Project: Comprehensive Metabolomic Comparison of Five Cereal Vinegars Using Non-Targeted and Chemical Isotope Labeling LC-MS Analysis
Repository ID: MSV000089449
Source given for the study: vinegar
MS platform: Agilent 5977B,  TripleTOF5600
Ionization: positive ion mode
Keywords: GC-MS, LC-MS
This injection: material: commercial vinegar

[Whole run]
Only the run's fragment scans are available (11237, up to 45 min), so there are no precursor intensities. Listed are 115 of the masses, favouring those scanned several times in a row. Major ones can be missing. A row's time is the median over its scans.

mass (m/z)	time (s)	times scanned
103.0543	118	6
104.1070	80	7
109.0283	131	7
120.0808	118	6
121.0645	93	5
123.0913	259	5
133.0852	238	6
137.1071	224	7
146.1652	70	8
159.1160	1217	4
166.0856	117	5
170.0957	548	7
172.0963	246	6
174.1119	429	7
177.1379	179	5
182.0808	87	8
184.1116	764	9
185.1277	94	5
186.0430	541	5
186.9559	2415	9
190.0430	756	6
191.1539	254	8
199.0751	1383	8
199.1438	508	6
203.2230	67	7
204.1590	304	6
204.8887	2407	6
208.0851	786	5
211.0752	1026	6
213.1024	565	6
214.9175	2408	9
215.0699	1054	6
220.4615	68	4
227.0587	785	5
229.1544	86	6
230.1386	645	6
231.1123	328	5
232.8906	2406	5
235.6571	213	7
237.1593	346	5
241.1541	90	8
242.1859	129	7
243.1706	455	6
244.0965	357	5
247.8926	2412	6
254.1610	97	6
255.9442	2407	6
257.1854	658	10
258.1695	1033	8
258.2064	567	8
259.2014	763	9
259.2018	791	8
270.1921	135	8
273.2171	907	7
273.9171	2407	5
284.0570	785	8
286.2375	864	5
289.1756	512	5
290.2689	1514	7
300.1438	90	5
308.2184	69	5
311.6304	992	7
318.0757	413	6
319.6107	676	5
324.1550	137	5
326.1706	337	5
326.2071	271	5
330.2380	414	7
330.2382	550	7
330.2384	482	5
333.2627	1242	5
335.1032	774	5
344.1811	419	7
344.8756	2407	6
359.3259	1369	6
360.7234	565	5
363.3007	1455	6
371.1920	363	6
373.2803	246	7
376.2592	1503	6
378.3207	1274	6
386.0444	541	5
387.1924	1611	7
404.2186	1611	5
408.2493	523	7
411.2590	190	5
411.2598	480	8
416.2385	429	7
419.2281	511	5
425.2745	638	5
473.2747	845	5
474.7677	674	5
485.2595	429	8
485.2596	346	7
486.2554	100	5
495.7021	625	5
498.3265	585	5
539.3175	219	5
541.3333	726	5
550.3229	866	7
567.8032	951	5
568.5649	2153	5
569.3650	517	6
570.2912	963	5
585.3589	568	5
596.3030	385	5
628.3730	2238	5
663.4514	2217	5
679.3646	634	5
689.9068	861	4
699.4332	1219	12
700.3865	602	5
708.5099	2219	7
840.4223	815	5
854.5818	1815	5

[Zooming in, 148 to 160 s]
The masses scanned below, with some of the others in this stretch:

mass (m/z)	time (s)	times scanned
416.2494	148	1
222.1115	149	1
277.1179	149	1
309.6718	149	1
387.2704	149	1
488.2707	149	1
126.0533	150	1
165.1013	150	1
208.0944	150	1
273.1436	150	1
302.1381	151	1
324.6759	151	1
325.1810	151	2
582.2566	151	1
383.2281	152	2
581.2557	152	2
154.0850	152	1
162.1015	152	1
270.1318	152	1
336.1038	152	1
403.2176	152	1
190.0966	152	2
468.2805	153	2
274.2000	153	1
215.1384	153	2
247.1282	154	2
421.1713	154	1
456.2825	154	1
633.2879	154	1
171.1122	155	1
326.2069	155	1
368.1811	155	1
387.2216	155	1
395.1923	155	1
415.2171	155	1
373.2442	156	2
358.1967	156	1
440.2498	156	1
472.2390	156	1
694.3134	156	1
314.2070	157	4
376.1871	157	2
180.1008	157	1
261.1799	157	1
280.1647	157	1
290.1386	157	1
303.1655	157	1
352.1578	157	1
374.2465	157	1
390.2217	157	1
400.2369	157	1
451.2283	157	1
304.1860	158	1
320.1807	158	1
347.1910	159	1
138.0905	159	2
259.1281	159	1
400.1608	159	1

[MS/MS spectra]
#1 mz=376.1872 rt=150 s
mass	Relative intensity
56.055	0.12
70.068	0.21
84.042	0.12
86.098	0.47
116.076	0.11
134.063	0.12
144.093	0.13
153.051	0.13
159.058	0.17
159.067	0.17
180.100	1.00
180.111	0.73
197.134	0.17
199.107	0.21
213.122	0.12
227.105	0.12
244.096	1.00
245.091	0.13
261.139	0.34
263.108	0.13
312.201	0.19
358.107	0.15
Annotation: Best ion formula, uncertain: C19H26N3O5+. A better scan would help confirm this.
Fragment ions: m/z 263.108 C18H15O2+; m/z 261.139 C18H17N2+; m/z 245.091 C13H13N2O3+ (loss of C6H13NO2); m/z 244.096 C14H14NO3+ (loss of C5H12N2O2); m/z 227.105 C13H13N3O+•; m/z 199.107 C9H15N2O3+ (loss of C10H11NO2); m/z 197.134 C15H17+ (loss of C4H9N3O5); m/z 159.067 C10H9NO+•; m/z 153.051 C3H9N2O5+; m/z 144.093 C11H12+•
Structure candidates for C19H25N3O5 [M+H]+, most likely first: Pro-Tyr-Pro, O=C(NC(Cc1ccc(O)cc1)C(=O)N1CCCC1C(=O)O)C1CCCN1 (0.25); Tyr-Pro-Pro, NC(Cc1ccc(O)cc1)C(=O)N1CCCC1C(=O)N1CCCC1C(=O)O (0.03); not listed (0.72)

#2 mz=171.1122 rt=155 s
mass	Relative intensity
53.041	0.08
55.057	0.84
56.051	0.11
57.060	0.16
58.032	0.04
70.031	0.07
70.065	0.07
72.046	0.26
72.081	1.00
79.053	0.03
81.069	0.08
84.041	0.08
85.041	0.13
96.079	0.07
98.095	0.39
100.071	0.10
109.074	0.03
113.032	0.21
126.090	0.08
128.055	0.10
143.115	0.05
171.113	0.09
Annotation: Composition C8H15N2O2+; not identified further. A better scan would help confirm this.

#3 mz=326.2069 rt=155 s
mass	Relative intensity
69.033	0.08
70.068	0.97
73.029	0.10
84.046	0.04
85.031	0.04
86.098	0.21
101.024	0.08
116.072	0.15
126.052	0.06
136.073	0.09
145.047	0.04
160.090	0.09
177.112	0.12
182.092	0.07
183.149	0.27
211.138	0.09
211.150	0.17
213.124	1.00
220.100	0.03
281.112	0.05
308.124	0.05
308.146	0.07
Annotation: Small ions: 101.024 C4H5O3+, 73.029 C3H5O2+.

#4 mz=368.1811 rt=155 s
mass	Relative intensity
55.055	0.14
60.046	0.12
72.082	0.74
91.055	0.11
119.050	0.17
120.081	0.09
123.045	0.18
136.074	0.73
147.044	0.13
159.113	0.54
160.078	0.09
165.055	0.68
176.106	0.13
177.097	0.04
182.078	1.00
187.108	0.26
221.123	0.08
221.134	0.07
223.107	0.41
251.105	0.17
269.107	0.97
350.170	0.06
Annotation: Tentatively Val-Ser-Tyr, CC(C)C(N)C(=O)NC(CO)C(=O)NC(Cc1ccc(O)cc1)C(=O)O or a related isomer (C17H25N3O6, [M+H]+). Class: Polypeptides.
Fragment ions: m/z 350.170 C17H24N3O5+ (loss of H2O); m/z 251.105 C12H15N2O4+ (loss of C5H11NO2); m/z 223.107 C11H15N2O3+ (loss of C6H11NO3); m/z 187.108 C8H15N2O3+ (loss of C9H11NO3); m/z 182.078 C4H12N3O5+ (loss of C13H14O); m/z 176.106 C11H14NO+ (loss of C6H12N2O5); m/z 165.055 C9H9O3+; m/z 159.113 C7H15N2O2+; m/z 147.044 C9H7O2+; m/z 123.045 C7H7O2+; m/z 120.081 C8H10N+; m/z 119.050 C8H7O+; m/z 91.055 C7H7+; m/z 55.055 C4H7+
Structure candidates for C17H25N3O6 [M+H]+, most likely first: Val-Ser-Tyr, CC(C)C(N)C(=O)NC(CO)C(=O)NC(Cc1ccc(O)cc1)C(=O)O (0.23); not listed (0.77)

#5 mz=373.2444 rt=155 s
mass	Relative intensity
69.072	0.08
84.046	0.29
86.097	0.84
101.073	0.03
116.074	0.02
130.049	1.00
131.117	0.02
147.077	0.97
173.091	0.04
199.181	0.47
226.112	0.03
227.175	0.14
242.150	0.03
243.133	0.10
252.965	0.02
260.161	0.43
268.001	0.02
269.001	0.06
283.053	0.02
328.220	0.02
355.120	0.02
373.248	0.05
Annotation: Ion C17H33N4O5+, likely [M+H]+ of C17H32N4O5; structure open.
Fragment ions: m/z 373.248 precursor; m/z 260.161 C11H22N3O4+ (loss of C6H11NO); m/z 243.133 C11H19N2O4+ (loss of C6H14N2O); m/z 227.175 C12H23N2O2+ (loss of C5H10N2O3); m/z 199.181 C11H23N2O+ (loss of C6H10N2O4); m/z 147.077 C5H11N2O3+; m/z 130.049 C5H8NO3+; m/z 86.097 C5H12N+; m/z 84.046 C4H6NO+
Structure candidates for C17H32N4O5 [M+H]+, most likely first: Leu-Leu-Gln, CC(C)CC(N)C(=O)NC(CC(C)C)C(=O)NC(CCC(N)=O)C(=O)O (0.12); Ile-Ile-Gln, CCC(C)C(N)C(=O)NC(C(=O)NC(CCC(N)=O)C(=O)O)C(C)CC (0.09); Leu-Ile-Gln, CCC(C)C(NC(=O)C(N)CC(C)C)C(=O)NC(CCC(N)=O)C(=O)O (0.08); Ile-Leu-Gln, CCC(C)C(N)C(=O)NC(CC(C)C)C(=O)NC(CCC(N)=O)C(=O)O (0.07); not listed (0.64)

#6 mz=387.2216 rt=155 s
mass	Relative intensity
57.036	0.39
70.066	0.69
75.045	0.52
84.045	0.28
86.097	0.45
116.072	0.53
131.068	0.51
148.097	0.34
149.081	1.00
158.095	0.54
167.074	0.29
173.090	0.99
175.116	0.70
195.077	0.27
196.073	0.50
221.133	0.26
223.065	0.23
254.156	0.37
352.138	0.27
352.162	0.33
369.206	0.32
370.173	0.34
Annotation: Best ion formula, uncertain: C17H31N4O6+. A better scan would help confirm this.
Fragment ions: m/z 196.073 C8H10N3O3+ (loss of C9H21NO3); m/z 195.077 C9H11N2O3+ (loss of C8H20N2O3); m/z 167.074 C12H9N+•; m/z 148.097 C6H14NO3+; m/z 116.072 C5H10NO2+; m/z 86.097 C5H12N+; m/z 84.045 C4H6NO+; m/z 75.045 C3H7O2+; m/z 70.066 C4H8N+

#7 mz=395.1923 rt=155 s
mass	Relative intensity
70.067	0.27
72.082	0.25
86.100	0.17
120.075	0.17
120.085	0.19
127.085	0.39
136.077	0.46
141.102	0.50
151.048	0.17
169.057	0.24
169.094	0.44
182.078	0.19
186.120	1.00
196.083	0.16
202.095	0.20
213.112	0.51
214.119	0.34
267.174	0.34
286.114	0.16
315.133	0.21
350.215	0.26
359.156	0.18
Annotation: Unassigned.

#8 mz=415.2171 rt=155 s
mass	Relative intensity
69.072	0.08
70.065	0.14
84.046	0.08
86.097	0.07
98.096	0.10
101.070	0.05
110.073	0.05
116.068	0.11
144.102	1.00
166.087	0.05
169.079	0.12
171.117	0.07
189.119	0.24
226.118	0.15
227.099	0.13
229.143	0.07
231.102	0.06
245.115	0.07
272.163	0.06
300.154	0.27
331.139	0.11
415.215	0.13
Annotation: Small ions: 171.117 C13H15+, 101.070 C4H9N2O+, 98.096 C6H12N+, 86.097 C5H12N+, 70.065 C4H8N+.

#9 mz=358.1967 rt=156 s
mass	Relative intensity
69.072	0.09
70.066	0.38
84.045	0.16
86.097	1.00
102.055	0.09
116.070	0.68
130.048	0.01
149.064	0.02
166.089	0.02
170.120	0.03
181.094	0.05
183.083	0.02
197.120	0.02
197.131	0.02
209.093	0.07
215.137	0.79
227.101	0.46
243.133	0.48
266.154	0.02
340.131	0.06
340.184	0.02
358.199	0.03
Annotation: Tentatively Ile-Glu-Pro, CCC(C)C(N)C(=O)NC(CCC(=O)O)C(=O)N1CCCC1C(=O)O or a related isomer (C16H27N3O6, [M+H]+).
Fragment ions: m/z 358.199 precursor; m/z 243.133 C11H19N2O4+ (loss of C5H9NO2); m/z 209.093 C10H13N2O3+ (loss of C6H15NO3); m/z 116.070 C5H10NO2+; m/z 102.055 C4H8NO2+; m/z 86.097 C5H12N+; m/z 84.045 C4H6NO+; m/z 70.066 C4H8N+
Structure candidates for C16H27N3O6 [M+H]+, most likely first: Ile-Glu-Pro, CCC(C)C(N)C(=O)NC(CCC(=O)O)C(=O)N1CCCC1C(=O)O (0.26); Leu-Glu-Pro, CC(C)CC(N)C(=O)NC(CCC(=O)O)C(=O)N1CCCC1C(=O)O (0.08); not listed (0.66)

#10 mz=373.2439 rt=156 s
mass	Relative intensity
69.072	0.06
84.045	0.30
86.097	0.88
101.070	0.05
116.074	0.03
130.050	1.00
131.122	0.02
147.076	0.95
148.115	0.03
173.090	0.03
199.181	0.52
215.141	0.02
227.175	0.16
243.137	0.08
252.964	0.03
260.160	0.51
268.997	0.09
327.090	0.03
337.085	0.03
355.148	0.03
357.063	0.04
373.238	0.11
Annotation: Ion C17H33N4O5+, likely [M+H]+ of C17H32N4O5; structure open.
Fragment ions: m/z 260.160 C11H22N3O4+ (loss of C6H11NO); m/z 227.175 C12H23N2O2+ (loss of C5H10N2O3); m/z 199.181 C11H23N2O+ (loss of C6H10N2O4); m/z 147.076 C5H11N2O3+; m/z 130.050 C5H8NO3+; m/z 101.070 C4H9N2O+; m/z 86.097 C5H12N+; m/z 84.045 C4H6NO+
Structure candidates for C17H32N4O5 [M+H]+, most likely first: Leu-Leu-Gln, CC(C)CC(N)C(=O)NC(CC(C)C)C(=O)NC(CCC(N)=O)C(=O)O (0.12); Ile-Ile-Gln, CCC(C)C(N)C(=O)NC(C(=O)NC(CCC(N)=O)C(=O)O)C(C)CC (0.09); Leu-Ile-Gln, CCC(C)C(NC(=O)C(N)CC(C)C)C(=O)NC(CCC(N)=O)C(=O)O (0.08); Ile-Leu-Gln, CCC(C)C(N)C(=O)NC(CC(C)C)C(=O)NC(CCC(N)=O)C(=O)O (0.07); not listed (0.64)

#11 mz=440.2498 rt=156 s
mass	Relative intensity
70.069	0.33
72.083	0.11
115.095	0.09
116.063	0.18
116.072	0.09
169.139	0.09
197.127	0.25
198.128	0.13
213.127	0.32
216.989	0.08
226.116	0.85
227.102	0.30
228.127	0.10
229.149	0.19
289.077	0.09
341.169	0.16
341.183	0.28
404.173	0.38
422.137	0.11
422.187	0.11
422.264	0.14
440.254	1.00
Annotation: Ion C20H34N5O6+, likely [M+H]+ of C20H33N5O6; structure open.
Fragment ions: m/z 440.254 precursor; m/z 341.183 C15H25N4O5+ (loss of C5H9NO); m/z 228.127 C14H16N2O+•; m/z 226.116 C5H16N5O5+; m/z 213.127 C15H17O+; m/z 198.128 C14H16N+; m/z 197.127 C8H15N5O+•; m/z 116.063 C9H8+•
Structure candidates for C20H33N5O6 [M+H]+, most likely first: CC(C)C(N)C(=O)N1CCCC1C(=O)NC(CCC(N)=O)C(=O)N1CCCC1C(=O)O (in silico) (0.11); not listed (0.89)

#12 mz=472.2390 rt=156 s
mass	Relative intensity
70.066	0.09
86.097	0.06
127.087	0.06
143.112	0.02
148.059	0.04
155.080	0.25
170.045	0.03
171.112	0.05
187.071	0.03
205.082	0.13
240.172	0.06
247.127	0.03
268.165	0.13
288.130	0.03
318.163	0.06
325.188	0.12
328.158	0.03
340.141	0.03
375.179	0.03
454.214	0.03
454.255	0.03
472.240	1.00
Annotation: Best ion formula, uncertain: C20H34N5O8+. This spectrum alone may not be enough to confirm it.
Fragment ions: m/z 472.240 precursor; m/z 318.163 C8H24N5O8+ (loss of C12H10); m/z 288.130 C10H18N5O5+ (loss of C10H16O3); m/z 268.165 C13H22N3O3+; m/z 240.172 C12H22N3O2+; m/z 205.082 C7H13N2O5+; m/z 187.071 C7H11N2O4+; m/z 171.112 C8H15N2O2+; m/z 170.045 C7H8NO4+; m/z 155.080 C5H9N5O+•; m/z 127.087 C6H11N2O+; m/z 86.097 C5H12N+; m/z 70.066 C4H8N+

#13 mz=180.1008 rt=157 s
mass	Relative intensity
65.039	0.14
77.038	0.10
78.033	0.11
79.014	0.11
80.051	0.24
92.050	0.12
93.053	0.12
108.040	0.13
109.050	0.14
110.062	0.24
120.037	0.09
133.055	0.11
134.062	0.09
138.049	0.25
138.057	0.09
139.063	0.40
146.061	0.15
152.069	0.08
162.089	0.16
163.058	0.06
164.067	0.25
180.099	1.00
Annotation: Mass differences fit C2H4 to 152.069. Small ions: 92.050 C6H6N+, 77.038 C6H5+, 65.039 C5H5+.

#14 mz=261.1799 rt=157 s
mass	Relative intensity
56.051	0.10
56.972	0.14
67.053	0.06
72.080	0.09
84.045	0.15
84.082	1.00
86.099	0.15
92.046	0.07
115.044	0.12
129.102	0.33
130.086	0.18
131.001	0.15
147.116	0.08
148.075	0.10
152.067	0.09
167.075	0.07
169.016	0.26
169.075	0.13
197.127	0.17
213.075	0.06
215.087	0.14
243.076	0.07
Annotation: Ion C12H25N2O4+, likely [M+H]+ of C12H24N2O4; structure open.
Fragment ions: m/z 130.086 C6H12NO2+ (loss of C6H13NO2); m/z 129.102 C6H13N2O+ (loss of C6H12O3); m/z 84.082 C5H10N+ (loss of C7H15NO4); m/z 84.045 C4H6NO+ (loss of C8H19NO3); m/z 72.080 C4H10N+ (loss of C8H15NO4); m/z 67.053 C5H7+ (loss of C7H18N2O4); m/z 56.051 C3H6N+
Structure candidates for C12H24N2O4 [M+H]+, most likely first: NCCCCC(NC(=O)CCCCCO)C(=O)O (in silico) (0.11); not listed (0.89)

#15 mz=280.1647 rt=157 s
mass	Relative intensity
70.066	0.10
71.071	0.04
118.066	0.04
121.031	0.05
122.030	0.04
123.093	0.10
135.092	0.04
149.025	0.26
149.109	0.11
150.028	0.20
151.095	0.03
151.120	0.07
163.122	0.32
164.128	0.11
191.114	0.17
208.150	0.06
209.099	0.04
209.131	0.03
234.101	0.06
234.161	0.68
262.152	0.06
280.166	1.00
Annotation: Ion C14H22N3O3+, likely [M+H]+ of C14H21N3O3; structure open.
Fragment ions: m/z 280.166 precursor; m/z 234.161 C13H20N3O+ (loss of CH2O2); m/z 163.122 C10H15N2+ (loss of C4H7NO3); m/z 149.109 C9H13N2+ (loss of C5H9NO3); m/z 135.092 C8H11N2+ (loss of C6H11NO3); m/z 118.066 C8H8N+ (loss of C6H14N2O3); m/z 70.066 C4H8N+

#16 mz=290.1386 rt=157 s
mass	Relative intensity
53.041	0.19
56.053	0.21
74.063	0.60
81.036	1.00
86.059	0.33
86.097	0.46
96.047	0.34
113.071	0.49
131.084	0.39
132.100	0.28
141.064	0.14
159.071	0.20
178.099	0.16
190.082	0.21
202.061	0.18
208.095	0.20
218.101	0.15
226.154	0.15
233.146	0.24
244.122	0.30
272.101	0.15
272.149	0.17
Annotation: Composition C16H20NO4+; not identified further. A better scan would help confirm this. Some main peaks are unassigned, so the spectrum may be mixed.

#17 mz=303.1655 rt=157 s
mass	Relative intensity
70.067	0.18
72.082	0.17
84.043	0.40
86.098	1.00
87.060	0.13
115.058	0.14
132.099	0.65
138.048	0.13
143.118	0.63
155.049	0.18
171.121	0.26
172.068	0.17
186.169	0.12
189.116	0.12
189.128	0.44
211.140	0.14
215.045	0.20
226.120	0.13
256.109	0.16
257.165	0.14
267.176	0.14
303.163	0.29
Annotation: Best ion formula, uncertain: C12H23N4O5+. This spectrum alone may not be enough to confirm it.

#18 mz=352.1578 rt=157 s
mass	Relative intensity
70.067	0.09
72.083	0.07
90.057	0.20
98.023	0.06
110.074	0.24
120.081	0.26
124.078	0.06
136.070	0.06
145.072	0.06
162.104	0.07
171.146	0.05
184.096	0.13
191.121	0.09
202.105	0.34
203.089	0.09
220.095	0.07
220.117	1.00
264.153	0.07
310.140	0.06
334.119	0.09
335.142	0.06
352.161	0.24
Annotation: Mass differences fit C5H8O4 to 220.117. Small ions: 120.081 C8H10N+. Commonly read as 120.081 (phenylalanine immonium), though other structures fit.

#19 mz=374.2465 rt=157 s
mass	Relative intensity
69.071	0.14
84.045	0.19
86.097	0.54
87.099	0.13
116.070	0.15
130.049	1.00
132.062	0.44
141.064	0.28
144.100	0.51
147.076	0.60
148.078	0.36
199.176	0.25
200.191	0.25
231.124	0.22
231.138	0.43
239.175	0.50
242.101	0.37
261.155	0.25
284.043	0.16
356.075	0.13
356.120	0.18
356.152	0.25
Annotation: Tentatively Ile-Ile-Gln, CCC(C)C(N)C(=O)NC(C(=O)NC(CCC(N)=O)C(=O)O)C(C)CC or a related isomer (C17H32N4O5, [M+H]+). The selected precursor is its M+1 isotope peak.

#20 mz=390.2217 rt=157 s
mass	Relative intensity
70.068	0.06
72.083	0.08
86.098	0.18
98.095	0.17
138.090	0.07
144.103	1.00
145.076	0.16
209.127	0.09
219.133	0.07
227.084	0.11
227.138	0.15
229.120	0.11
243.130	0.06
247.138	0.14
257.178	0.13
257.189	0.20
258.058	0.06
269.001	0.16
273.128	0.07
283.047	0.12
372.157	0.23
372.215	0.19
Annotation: Ion C17H32N3O7+, likely [M+H]+ of C17H31N3O7; structure open. A better scan would help confirm this.
Fragment ions: m/z 372.215 C17H30N3O6+ (loss of H2O); m/z 257.189 C16H23N3+•; m/z 229.120 C10H17N2O4+ (loss of C7H15NO3); m/z 227.138 C11H19N2O3+ (loss of C6H13NO4); m/z 219.133 C9H19N2O4+ (loss of C8H13NO3); m/z 209.127 C11H17N2O2+ (loss of C6H15NO5); m/z 145.076 C9H9N2+; m/z 144.103 C7H14NO2+

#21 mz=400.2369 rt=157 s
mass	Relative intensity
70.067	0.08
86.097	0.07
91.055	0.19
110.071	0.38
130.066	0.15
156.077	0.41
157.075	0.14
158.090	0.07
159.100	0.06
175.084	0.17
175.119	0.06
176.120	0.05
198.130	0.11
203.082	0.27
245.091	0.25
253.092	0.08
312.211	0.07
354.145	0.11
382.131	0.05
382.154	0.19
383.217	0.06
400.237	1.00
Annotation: Small ions: 156.077 C6H10N3O2+, 130.066 C9H8N+, 91.055 C7H7+, 86.097 C5H12N+. Commonly read as 130.066 (indole methylene), 91.055 (benzyl or tropylium), 86.097 (leucine or isoleucine immonium), though other structures fit.

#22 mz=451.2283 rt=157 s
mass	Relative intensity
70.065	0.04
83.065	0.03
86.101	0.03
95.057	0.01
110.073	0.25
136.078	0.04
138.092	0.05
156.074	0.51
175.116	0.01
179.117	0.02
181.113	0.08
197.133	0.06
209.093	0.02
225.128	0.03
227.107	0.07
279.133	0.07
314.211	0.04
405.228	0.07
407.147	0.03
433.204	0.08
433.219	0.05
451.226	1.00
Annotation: Mass differences fit H2O to 433.219. Small ions: 70.065 C4H8N+.

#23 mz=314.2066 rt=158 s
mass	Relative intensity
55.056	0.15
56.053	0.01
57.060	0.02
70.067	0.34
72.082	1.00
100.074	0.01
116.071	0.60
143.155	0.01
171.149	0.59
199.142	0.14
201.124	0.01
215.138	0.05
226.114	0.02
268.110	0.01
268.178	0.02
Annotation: Best ion formula, uncertain: C15H28N3O4+. Another ion of the same compound would help confirm this. Some main peaks are unassigned, so the spectrum may be mixed.

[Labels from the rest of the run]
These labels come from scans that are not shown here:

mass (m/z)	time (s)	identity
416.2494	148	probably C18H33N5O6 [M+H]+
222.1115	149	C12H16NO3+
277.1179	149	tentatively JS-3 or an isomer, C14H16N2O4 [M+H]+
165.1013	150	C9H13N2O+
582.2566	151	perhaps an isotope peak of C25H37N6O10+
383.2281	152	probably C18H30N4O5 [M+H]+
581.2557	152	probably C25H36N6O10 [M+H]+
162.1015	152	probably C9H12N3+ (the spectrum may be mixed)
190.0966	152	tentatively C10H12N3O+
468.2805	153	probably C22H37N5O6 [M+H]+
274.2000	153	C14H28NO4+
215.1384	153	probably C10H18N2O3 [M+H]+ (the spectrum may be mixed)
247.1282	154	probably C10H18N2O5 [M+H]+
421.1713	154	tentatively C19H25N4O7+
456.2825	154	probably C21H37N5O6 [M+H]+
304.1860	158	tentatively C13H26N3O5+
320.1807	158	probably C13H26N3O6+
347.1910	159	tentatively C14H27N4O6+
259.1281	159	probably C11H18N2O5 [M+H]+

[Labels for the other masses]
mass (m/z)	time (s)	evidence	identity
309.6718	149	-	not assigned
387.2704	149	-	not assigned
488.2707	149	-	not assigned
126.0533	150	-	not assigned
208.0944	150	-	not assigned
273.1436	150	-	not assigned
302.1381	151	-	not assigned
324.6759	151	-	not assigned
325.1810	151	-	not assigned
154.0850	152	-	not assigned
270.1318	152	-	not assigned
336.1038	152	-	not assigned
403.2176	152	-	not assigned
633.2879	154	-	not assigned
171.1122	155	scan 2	probably C8H15N2O2+
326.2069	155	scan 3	not assigned
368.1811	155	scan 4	tentatively Val-Ser-Tyr or an isomer, C17H25N3O6 [M+H]+
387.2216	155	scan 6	tentatively C17H31N4O6+
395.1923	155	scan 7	not assigned
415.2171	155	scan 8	not assigned
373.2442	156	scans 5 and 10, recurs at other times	probably C17H32N4O5 [M+H]+ (perhaps background, or a peak's tail)
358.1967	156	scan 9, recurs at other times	tentatively Ile-Glu-Pro or an isomer, C16H27N3O6 [M+H]+ (perhaps background, or a peak's tail)
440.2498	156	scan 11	probably C20H33N5O6 [M+H]+
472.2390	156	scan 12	tentatively C20H34N5O8+
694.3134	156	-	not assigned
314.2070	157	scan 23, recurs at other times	tentatively C15H28N3O4+ (the spectrum may be mixed) (perhaps background, or a peak's tail)
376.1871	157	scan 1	tentatively C19H26N3O5+
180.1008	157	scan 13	not assigned
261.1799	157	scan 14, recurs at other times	probably C12H24N2O4 [M+H]+ (perhaps background, or a peak's tail)
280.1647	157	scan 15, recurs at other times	probably C14H21N3O3 [M+H]+ (perhaps background, or a peak's tail)
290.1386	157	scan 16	probably C16H20NO4+ (the spectrum may be mixed)
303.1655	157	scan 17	tentatively C12H23N4O5+
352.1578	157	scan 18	not assigned
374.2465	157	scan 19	perhaps an isotope peak of C17H33N4O5+
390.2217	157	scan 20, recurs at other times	probably C17H31N3O7 [M+H]+ (perhaps background, or a peak's tail)
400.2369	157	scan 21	not assigned
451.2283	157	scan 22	not assigned
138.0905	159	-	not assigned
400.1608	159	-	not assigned